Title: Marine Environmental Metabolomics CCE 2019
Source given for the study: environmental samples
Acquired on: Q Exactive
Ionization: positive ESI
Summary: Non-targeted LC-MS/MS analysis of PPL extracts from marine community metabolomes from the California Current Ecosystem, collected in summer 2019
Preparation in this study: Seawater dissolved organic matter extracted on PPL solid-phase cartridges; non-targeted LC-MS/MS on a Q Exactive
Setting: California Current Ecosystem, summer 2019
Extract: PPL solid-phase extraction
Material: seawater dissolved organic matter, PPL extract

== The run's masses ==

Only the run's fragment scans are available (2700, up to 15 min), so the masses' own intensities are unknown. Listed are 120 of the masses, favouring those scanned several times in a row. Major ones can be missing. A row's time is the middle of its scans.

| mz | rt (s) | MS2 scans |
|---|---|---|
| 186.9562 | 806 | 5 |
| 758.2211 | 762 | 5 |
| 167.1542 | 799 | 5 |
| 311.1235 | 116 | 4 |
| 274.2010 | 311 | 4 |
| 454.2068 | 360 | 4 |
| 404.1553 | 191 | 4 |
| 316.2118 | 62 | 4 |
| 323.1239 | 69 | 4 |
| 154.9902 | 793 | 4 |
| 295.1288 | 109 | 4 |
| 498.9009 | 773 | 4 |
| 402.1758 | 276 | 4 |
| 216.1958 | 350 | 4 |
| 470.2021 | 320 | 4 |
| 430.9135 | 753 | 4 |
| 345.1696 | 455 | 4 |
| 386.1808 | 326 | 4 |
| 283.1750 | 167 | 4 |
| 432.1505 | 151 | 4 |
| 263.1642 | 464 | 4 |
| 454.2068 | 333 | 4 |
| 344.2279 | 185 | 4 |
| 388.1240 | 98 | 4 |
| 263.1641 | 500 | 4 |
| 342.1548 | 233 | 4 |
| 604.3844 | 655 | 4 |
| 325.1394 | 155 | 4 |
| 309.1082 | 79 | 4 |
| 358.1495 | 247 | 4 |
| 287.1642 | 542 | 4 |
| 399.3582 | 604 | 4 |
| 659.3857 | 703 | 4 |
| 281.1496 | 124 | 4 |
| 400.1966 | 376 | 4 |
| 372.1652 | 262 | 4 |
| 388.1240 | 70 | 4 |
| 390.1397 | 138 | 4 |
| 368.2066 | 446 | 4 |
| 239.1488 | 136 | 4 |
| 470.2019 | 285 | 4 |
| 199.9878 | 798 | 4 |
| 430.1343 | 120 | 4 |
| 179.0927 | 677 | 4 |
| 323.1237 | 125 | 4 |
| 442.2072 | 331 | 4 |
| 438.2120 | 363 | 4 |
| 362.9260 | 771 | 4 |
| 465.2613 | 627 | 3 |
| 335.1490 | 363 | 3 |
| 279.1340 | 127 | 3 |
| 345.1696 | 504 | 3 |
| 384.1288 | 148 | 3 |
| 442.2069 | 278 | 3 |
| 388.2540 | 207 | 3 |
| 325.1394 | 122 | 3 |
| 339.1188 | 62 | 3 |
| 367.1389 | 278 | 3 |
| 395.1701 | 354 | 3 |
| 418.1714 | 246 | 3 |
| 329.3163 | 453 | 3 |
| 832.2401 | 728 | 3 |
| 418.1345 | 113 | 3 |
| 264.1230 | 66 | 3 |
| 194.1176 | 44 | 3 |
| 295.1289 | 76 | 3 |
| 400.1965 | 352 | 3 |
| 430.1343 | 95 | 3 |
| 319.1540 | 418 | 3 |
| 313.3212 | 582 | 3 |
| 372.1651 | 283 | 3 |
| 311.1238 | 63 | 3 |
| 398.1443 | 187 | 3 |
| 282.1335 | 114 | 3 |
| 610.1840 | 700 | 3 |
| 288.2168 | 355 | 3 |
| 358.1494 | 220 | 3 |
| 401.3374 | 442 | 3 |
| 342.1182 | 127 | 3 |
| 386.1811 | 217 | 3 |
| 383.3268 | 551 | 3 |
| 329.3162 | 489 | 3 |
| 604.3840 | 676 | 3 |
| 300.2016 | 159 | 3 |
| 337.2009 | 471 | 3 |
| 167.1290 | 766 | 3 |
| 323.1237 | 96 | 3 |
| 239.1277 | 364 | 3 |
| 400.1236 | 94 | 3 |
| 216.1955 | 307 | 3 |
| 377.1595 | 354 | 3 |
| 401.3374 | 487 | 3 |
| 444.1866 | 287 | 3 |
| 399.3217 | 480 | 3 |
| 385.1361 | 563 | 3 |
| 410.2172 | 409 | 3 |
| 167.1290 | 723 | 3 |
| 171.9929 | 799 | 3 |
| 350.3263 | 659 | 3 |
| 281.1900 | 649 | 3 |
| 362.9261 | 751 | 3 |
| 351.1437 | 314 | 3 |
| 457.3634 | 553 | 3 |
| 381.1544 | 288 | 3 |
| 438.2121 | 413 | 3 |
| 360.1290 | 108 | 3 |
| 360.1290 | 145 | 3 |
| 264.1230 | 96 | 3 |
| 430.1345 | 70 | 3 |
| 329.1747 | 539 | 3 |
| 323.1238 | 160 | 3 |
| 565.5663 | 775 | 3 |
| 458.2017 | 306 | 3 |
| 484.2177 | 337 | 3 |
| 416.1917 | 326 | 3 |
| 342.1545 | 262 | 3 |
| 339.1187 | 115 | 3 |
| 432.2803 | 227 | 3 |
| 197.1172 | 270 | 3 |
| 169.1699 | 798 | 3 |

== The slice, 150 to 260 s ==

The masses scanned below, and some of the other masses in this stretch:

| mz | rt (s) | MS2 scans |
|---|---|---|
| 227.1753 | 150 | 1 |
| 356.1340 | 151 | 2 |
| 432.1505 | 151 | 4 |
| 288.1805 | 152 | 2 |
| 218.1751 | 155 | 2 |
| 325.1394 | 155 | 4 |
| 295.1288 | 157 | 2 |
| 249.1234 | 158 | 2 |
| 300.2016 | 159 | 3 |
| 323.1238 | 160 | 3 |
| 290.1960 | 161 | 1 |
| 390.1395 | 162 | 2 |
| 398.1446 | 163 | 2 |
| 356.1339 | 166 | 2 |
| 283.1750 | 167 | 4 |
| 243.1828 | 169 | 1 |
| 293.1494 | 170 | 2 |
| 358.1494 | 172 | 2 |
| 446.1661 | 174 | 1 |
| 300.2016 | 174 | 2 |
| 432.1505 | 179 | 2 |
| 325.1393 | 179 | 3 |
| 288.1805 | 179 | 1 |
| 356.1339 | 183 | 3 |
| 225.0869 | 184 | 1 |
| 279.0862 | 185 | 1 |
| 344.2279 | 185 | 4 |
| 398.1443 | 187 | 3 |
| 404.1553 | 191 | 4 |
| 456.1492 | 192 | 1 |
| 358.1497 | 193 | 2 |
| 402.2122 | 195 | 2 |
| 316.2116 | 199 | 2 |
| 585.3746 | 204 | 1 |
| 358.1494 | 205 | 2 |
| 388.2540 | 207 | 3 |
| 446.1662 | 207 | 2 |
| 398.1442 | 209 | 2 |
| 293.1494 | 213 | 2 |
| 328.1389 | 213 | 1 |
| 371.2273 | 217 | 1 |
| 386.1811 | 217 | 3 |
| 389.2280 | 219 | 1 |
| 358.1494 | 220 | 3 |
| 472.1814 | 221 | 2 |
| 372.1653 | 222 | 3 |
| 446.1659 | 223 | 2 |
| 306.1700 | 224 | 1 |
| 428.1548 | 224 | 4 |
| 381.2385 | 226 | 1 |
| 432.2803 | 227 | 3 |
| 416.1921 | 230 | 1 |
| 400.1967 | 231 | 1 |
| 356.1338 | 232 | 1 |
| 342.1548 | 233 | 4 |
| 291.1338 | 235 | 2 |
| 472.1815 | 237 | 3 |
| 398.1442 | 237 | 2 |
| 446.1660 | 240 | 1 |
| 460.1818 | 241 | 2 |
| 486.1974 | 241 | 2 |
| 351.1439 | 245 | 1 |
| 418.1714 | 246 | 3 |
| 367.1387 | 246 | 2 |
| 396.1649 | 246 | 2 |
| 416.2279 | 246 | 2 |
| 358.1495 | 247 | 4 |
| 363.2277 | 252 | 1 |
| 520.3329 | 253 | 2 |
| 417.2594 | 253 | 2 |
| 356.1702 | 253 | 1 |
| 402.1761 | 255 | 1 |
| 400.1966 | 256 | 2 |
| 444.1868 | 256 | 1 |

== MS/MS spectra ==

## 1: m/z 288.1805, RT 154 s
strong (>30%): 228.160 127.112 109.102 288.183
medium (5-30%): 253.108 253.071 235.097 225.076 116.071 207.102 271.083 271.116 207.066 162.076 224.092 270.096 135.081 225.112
Composition C14H26NO5+; not identified further. Likely class: Carboxylic acids and derivatives.
Fragment ions: 109.102 = C8H13+; 116.071 = C5H10NO2+; 127.112 = C8H15O+; 135.081 = C9H11O+; 162.076 = C6H12NO4+; 207.102 = C12H15O3+; 225.112 = C12H17O4+; 228.160 = C12H22NO3+ (loss of C2H4O2); 288.183 = precursor

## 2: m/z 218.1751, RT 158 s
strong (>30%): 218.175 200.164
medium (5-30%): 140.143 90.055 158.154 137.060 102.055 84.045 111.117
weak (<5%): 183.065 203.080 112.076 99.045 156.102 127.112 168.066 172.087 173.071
C11H24NO3+; most likely C11H23NO3 as [M+H]+. No structure assigned. Likely class: Carboxylic acids and derivatives.
Fragment ions: 84.045 = C4H6NO+; 90.055 = C3H8NO2+; 99.045 = C5H7O2+; 102.055 = C4H8NO2+; 111.117 = C8H15+; 112.076 = C6H10NO+; 127.112 = C8H15O+ (loss of C3H9NO2); 140.143 = C9H18N+ (loss of C2H6O3); 156.102 = C8H14NO2+; 158.154 = C9H20NO+ (loss of C2H4O2); 200.164 = C11H22NO2+ (loss of H2O); 218.175 = precursor

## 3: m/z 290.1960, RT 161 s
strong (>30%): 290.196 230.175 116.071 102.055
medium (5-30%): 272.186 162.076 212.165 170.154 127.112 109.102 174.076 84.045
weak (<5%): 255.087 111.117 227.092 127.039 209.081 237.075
C14H28NO5+; most likely C14H27NO5 as [M+H]+. No structure assigned.
Fragment ions: 84.045 = C4H6NO+; 102.055 = C4H8NO2+; 109.102 = C8H13+; 111.117 = C8H15+; 116.071 = C5H10NO2+; 127.112 = C8H15O+; 162.076 = C6H12NO4+; 170.154 = C10H20NO+; 174.076 = C7H12NO4+; 212.165 = C12H22NO2+ (loss of C2H6O3); 230.175 = C12H24NO3+ (loss of C2H4O2); 272.186 = C14H26NO4+ (loss of H2O); 290.196 = precursor

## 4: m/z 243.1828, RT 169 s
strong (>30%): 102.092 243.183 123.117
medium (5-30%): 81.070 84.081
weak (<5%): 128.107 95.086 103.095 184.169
Low-mass fragments fit 123.117 C9H15+, 102.092 C5H12NO+, 84.081 C5H10N+, 81.070 C6H9+.

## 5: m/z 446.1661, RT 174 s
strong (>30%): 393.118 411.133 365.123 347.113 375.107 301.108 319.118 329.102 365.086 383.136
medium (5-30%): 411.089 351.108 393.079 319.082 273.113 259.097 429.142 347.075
C19H28NO11+; most likely C19H24O11 as [M+NH4]+. No structure assigned.
Fragment ions: 273.113 = C16H17O4+; 301.108 = C17H17O5+; 319.082 = C16H15O7+; 319.118 = C17H19O6+; 329.102 = C18H17O6+; 347.113 = C18H19O7+; 351.108 = C17H19O8+; 365.123 = C18H21O8+; 383.136 = C18H23O9+ (loss of CH5NO2); 393.118 = C19H21O9+ (loss of 2 H2O + NH3); 429.142 = C19H25O11+ (loss of NH3)

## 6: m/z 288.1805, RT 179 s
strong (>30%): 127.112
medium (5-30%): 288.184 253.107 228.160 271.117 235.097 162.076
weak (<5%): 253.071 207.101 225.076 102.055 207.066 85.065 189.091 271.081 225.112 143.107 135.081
Composition C14H26NO5+; not identified further. Likely class: Carboxylic acids and derivatives.
Fragment ions: 127.112 = C8H15O+; 162.076 = C6H12NO4+; 228.160 = C12H22NO3+ (loss of C2H4O2); 288.184 = precursor

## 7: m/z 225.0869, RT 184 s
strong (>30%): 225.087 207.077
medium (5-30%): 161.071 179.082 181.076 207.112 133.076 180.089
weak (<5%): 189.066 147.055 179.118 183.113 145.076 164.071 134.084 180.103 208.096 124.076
C10H13N2O4+; most likely C10H12N2O4 as [M+H]+. No structure assigned.
Fragment ions: 133.076 = C8H9N2+ (loss of C2H4O4); 145.076 = C9H9N2+ (loss of CH4O4); 147.055 = C8H7N2O+ (loss of C2H6O3); 161.071 = C9H9N2O+ (loss of CH2O2 + H2O); 179.082 = C9H11N2O2+ (loss of CH2O2); 180.089 = C9H12N2O2+•; 189.066 = C10H9N2O2+ (loss of 2 H2O); 207.077 = C10H11N2O3+ (loss of H2O); 225.087 = precursor
Possible structures for C10H12N2O4 [M+H]+ (probability): 3-[5-(2-carboxyethyl)pyrazin-2-yl]propanoic acid, O=C(O)CCc1cnc(CCC(=O)O)cn1 23%; something else 77%

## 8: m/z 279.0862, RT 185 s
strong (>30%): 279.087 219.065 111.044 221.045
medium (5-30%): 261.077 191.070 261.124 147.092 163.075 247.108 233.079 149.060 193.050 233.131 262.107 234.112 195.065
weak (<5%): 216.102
Composition C14H15O6+; not identified further.
Fragment ions: 111.044 = C6H7O2+; 149.060 = C9H9O2+; 163.075 = C10H11O2+; 191.070 = C11H11O3+ (loss of C3H4O3); 193.050 = C10H9O4+ (loss of C4H6O2); 195.065 = C10H11O4+ (loss of C4H4O2); 219.065 = C12H11O4+ (loss of C2H4O2); 221.045 = C11H9O5+ (loss of C3H6O); 261.077 = C14H13O5+ (loss of H2O); 279.087 = precursor

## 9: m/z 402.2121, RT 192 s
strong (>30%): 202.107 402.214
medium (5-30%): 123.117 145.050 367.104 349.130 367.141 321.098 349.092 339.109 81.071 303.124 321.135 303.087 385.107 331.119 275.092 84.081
Tentative composition C19H32NO8+. A better scan would help confirm this.
Fragment ions: 81.071 = C6H9+; 84.081 = C5H10N+; 123.117 = C9H15+; 145.050 = C6H9O4+; 202.107 = C9H16NO4+; 303.124 = C17H19O5+; 321.135 = C17H21O6+; 402.214 = precursor

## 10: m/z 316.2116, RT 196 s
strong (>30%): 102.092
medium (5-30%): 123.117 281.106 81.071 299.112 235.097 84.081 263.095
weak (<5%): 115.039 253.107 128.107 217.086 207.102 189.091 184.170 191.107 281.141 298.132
C16H30NO5+; most likely C16H29NO5 as [M+H]+. No structure assigned.
Fragment ions: 81.071 = C6H9+; 84.081 = C5H10N+; 102.092 = C5H12NO+; 115.039 = C5H7O3+; 123.117 = C9H15+

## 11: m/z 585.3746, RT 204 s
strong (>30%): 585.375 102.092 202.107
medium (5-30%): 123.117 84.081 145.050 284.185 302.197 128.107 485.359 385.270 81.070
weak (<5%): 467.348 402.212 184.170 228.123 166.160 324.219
Tentative composition C30H53N2O9+.
Fragment ions: 81.070 = C6H9+; 84.081 = C5H10N+; 102.092 = C5H12NO+; 123.117 = C9H15+; 128.107 = C7H14NO+; 145.050 = C6H9O4+; 184.170 = C11H22NO+; 202.107 = C9H16NO4+; 302.197 = C15H28NO5+; 385.270 = C20H37N2O5+; 485.359 = C26H49N2O6+; 585.375 = precursor
Possible structures for C30H52N2O9 [M+H]+ (probability): CC1(C)CC(OC(=O)CCC(=O)OC2CC(C)(C)N(CCOC(=O)CCC(=O)O)C(C)(C)C2)CC(C)(C)N1CCO (in silico) 10%; something else 90%

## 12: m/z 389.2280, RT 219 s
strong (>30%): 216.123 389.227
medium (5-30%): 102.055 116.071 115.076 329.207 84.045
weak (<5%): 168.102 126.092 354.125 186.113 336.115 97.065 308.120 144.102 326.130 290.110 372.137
Tentative composition C18H33N2O7+.
Fragment ions: 84.045 = C4H6NO+; 102.055 = C4H8NO2+; 115.076 = C6H11O2+; 116.071 = C5H10NO2+; 168.102 = C9H14NO2+; 216.123 = C10H18NO4+; 329.207 = C16H29N2O5+ (loss of C2H4O2); 389.227 = precursor

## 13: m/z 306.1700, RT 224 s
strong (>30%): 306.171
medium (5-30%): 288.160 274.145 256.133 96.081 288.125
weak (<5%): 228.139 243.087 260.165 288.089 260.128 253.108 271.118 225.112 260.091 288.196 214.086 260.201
C17H24NO4+; most likely C17H23NO4 as [M+H]+. No structure assigned.
Fragment ions: 96.081 = C6H10N+; 225.112 = C12H17O4+ (loss of C5H7N); 228.139 = C15H18NO+ (loss of C2H6O3); 256.133 = C16H18NO2+; 260.165 = C16H22NO2+ (loss of CH2O2); 274.145 = C16H20NO3+ (loss of CH4O); 288.160 = C17H22NO3+ (loss of H2O); 306.171 = precursor

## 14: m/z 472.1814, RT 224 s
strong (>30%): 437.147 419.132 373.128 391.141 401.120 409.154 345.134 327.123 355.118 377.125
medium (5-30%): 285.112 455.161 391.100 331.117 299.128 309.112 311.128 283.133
C21H30NO11+; most likely C21H26O11 as [M+NH4]+. No structure assigned.

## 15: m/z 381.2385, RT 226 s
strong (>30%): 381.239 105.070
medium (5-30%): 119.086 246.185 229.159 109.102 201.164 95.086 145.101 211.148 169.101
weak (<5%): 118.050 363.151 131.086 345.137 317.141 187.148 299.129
Tentative composition C20H33N2O5+. Another ion of the same compound would help confirm this.
Fragment ions: 95.086 = C7H11+; 105.070 = C8H9+; 109.102 = C8H13+; 118.050 = C4H8NO3+; 119.086 = C9H11+; 131.086 = C10H11+; 169.101 = C13H13+; 187.148 = C14H19+; 201.164 = C15H21+; 229.159 = C16H21O+; 246.185 = C16H24NO+; 381.239 = precursor

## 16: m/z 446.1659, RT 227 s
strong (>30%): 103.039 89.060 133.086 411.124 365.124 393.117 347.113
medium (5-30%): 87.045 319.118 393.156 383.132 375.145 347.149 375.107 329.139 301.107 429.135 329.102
C19H28NO11+; most likely C19H24O11 as [M+NH4]+. No structure assigned.
Fragment ions: 87.045 = C4H7O2+; 89.060 = C4H9O2+; 103.039 = C4H7O3+; 133.086 = C6H13O3+; 301.107 = C17H17O5+; 319.118 = C17H19O6+; 347.113 = C18H19O7+; 365.124 = C18H21O8+

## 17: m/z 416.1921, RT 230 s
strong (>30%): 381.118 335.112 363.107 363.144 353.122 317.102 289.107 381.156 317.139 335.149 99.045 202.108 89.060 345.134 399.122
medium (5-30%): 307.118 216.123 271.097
Composition C19H30NO9+; not identified further.
Fragment ions: 89.060 = C4H9O2+; 99.045 = C5H7O2+; 202.108 = C9H16NO4+; 216.123 = C10H18NO4+; 271.097 = C16H15O4+; 289.107 = C16H17O5+; 307.118 = C16H19O6+; 317.139 = C18H21O5+; 335.149 = C18H23O6+; 345.134 = C19H21O6+; 363.144 = C19H23O7+ (loss of 2 H2O + NH3); 381.156 = C19H25O8+ (loss of H2O + NH3)

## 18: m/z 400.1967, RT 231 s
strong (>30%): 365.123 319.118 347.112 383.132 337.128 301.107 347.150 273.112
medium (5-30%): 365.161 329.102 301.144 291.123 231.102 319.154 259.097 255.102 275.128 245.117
C19H30NO8+; most likely C19H26O8 as [M+NH4]+. No structure assigned.
Fragment ions: 255.102 = C16H15O3+; 273.112 = C16H17O4+; 275.128 = C16H19O4+; 291.123 = C16H19O5+; 301.107 = C17H17O5+; 301.144 = C18H21O4+; 319.118 = C17H19O6+; 319.154 = C18H23O5+; 337.128 = C17H21O7+; 347.150 = C19H23O6+ (loss of 2 H2O + NH3); 365.161 = C19H25O7+ (loss of H2O + NH3)

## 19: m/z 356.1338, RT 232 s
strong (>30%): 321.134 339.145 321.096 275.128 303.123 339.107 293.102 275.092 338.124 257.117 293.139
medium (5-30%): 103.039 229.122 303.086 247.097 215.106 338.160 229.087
Composition C16H22NO8+; not identified further.

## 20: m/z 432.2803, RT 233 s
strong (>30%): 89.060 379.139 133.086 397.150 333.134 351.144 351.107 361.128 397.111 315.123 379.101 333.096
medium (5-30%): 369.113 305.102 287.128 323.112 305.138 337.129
Tentative composition C18H42NO10+. A better scan would help confirm this. Some main peaks are unassigned, so the spectrum may be mixed.

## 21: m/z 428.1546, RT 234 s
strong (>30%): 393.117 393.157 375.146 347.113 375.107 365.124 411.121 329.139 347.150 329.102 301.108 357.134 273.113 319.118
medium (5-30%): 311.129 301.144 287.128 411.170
C19H26NO10+; most likely C19H22O10 as [M+NH4]+. No structure assigned.

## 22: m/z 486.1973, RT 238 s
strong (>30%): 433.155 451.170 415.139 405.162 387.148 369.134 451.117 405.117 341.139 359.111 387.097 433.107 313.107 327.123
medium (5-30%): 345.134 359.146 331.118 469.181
C22H32NO11+; most likely C22H28O11 as [M+NH4]+. No structure assigned.

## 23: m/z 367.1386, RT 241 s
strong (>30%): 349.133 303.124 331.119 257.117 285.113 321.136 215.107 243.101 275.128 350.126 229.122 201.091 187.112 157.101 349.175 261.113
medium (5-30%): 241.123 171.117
Mass differences fit 2 H2O to 331.119, CH2O2 + H2O to 303.124.

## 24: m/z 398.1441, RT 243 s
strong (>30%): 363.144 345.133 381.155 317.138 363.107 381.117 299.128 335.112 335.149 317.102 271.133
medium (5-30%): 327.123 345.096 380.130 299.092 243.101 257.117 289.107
Composition C18H24NO9+; not identified further.

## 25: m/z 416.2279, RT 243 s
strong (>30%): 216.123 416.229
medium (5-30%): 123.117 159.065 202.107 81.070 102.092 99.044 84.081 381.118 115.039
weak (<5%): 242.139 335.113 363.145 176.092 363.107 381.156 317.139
C20H34NO8+; most likely C20H33NO8 as [M+H]+. No structure assigned.
Fragment ions: 81.070 = C6H9+; 84.081 = C5H10N+; 99.044 = C5H7O2+; 102.092 = C5H12NO+; 115.039 = C5H7O3+; 123.117 = C9H15+; 159.065 = C7H11O4+; 176.092 = C7H14NO4+; 202.107 = C9H16NO4+; 216.123 = C10H18NO4+; 242.139 = C12H20NO4+; 416.229 = precursor
Possible structures for C20H33NO8 [M+H]+ (probability): COC(=O)CCC(=O)OCCN1C(C)(C)CC(OC(=O)CCC(=O)O)CC1(C)C (in silico) 13%; something else 87%

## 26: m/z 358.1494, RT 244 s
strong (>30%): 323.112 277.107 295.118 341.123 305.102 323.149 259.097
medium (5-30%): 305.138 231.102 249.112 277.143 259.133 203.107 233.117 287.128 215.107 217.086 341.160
C16H24NO8+; most likely C16H20O8 as [M+NH4]+. No structure assigned.
Fragment ions: 203.107 = C13H15O2+; 215.107 = C14H15O2+; 217.086 = C13H13O3+; 231.102 = C14H15O3+; 233.117 = C14H17O3+; 249.112 = C14H17O4+; 259.097 = C15H15O4+; 277.107 = C15H17O5+; 295.118 = C15H19O6+ (loss of CH5NO2); 305.102 = C16H17O6+ (loss of 2 H2O + NH3); 341.123 = C16H21O8+ (loss of NH3)

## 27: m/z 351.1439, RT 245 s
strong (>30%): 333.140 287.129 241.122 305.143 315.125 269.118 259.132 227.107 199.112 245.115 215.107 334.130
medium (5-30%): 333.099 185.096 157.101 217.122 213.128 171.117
Mass differences fit CH2O2 + H2O to 287.129. Low-mass fragments fit 171.117 C13H15+, 157.101 C12H13+.

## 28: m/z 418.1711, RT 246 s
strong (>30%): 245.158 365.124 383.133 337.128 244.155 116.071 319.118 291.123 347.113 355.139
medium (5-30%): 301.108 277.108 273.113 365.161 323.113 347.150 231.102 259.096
Composition C18H28NO10+; not identified further.
Fragment ions: 244.155 = C12H22NO4+; 273.113 = C16H17O4+; 277.108 = C15H17O5+; 291.123 = C16H19O5+; 301.108 = C17H17O5+; 319.118 = C17H19O6+; 323.113 = C16H19O7+; 337.128 = C17H21O7+; 347.113 = C18H19O7+; 365.124 = C18H21O8+ (loss of 2 H2O + NH3)

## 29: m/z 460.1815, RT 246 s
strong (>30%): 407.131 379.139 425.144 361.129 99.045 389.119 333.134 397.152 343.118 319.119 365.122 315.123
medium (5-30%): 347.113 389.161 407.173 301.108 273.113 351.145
C20H30NO11+; most likely C20H26O11 as [M+NH4]+. No structure assigned.
Fragment ions: 99.045 = C5H7O2+; 301.108 = C17H17O5+; 315.123 = C18H19O5+; 319.119 = C17H19O6+; 333.134 = C18H21O6+; 343.118 = C19H19O6+; 347.113 = C18H19O7+; 351.145 = C18H23O7+; 361.129 = C19H21O7+; 379.139 = C19H23O8+

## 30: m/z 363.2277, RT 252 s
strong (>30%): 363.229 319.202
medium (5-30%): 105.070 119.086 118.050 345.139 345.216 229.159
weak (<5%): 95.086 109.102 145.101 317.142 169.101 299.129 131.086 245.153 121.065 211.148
Composition C20H31N2O4+; not identified further.
Fragment ions: 95.086 = C7H11+; 105.070 = C8H9+; 109.102 = C8H13+; 118.050 = C4H8NO3+; 119.086 = C9H11+; 121.065 = C8H9O+; 131.086 = C10H11+; 169.101 = C13H13+; 211.148 = C16H19+; 229.159 = C16H21O+; 319.202 = C18H27N2O3+ (loss of C2H4O); 363.229 = precursor

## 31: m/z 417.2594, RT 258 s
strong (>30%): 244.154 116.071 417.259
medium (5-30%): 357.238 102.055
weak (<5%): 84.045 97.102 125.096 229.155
Low-mass fragments fit 116.071 C5H10NO2+, 102.055 C4H8NO2+.

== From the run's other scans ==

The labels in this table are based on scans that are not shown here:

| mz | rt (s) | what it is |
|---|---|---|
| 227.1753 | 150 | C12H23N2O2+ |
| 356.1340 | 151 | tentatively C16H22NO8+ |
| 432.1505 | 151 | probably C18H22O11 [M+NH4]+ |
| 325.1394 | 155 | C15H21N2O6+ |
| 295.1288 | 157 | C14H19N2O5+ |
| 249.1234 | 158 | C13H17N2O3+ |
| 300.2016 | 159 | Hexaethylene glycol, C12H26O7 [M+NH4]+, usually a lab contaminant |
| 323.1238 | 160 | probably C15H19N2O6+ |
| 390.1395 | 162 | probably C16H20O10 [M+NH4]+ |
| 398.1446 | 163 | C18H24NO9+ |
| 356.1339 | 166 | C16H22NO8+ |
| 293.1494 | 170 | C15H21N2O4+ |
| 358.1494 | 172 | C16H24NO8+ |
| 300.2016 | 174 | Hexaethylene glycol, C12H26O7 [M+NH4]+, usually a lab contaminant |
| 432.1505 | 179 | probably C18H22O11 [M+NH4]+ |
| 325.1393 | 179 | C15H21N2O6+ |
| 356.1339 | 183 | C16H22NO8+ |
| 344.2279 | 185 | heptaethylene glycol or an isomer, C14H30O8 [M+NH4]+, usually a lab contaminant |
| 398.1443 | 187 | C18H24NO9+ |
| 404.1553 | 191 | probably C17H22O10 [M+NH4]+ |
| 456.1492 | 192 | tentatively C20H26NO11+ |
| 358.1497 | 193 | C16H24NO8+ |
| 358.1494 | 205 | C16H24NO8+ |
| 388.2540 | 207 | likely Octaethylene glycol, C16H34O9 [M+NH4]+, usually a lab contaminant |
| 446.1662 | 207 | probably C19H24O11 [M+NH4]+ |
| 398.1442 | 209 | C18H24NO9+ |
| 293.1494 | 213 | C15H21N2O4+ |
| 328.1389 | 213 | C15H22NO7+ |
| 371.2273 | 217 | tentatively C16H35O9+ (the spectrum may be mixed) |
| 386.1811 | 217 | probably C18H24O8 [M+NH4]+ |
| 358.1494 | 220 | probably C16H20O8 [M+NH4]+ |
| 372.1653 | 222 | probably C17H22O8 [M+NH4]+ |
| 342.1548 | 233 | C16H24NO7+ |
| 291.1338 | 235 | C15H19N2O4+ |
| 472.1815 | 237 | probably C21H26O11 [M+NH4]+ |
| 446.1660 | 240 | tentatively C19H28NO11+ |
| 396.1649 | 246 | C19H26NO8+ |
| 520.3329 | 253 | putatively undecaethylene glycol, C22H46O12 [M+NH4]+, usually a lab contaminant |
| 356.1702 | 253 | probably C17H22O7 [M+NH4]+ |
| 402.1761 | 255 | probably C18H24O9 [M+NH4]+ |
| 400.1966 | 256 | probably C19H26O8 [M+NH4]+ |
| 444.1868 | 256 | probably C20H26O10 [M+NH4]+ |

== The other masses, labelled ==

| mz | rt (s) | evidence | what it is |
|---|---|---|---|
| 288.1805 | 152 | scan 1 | C14H26NO5+ |
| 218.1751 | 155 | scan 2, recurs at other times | probably C11H23NO3 [M+H]+ (perhaps background, or a peak's tail) |
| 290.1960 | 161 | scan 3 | probably C14H27NO5 [M+H]+ |
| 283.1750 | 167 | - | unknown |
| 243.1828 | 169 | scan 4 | unknown |
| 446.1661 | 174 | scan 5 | probably C19H24O11 [M+NH4]+ |
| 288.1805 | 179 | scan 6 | C14H26NO5+ |
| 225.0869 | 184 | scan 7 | probably C10H12N2O4 [M+H]+ |
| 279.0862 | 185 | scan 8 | C14H15O6+ |
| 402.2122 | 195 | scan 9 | tentatively C19H32NO8+ |
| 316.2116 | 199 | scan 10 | probably C16H29NO5 [M+H]+ |
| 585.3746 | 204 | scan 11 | tentatively C30H53N2O9+ |
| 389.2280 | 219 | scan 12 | tentatively C18H33N2O7+ |
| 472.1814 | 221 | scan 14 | probably C21H26O11 [M+NH4]+ |
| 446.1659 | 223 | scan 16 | probably C19H24O11 [M+NH4]+ |
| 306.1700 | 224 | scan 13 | probably C17H23NO4 [M+H]+ |
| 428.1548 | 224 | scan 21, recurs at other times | probably C19H22O10 [M+NH4]+ (perhaps background, or a peak's tail) |
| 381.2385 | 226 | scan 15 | tentatively C20H33N2O5+ |
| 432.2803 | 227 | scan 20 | tentatively C18H42NO10+ (the spectrum may be mixed), in a PEG-type series, so probably a contaminant |
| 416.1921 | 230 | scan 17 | C19H30NO9+ |
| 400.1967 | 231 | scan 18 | probably C19H26O8 [M+NH4]+ |
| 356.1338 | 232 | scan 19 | probably C16H22NO8+ |
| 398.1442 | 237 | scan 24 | probably C18H24NO9+ |
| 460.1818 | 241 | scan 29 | probably C20H26O11 [M+NH4]+ |
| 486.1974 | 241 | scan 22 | probably C22H28O11 [M+NH4]+ |
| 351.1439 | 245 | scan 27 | unknown |
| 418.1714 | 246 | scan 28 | C18H28NO10+ |
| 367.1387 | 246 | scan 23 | unknown |
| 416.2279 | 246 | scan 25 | probably C20H33NO8 [M+H]+ |
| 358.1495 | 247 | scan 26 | probably C16H20O8 [M+NH4]+ |
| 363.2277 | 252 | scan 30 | C20H31N2O4+ |
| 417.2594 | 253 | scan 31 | unknown |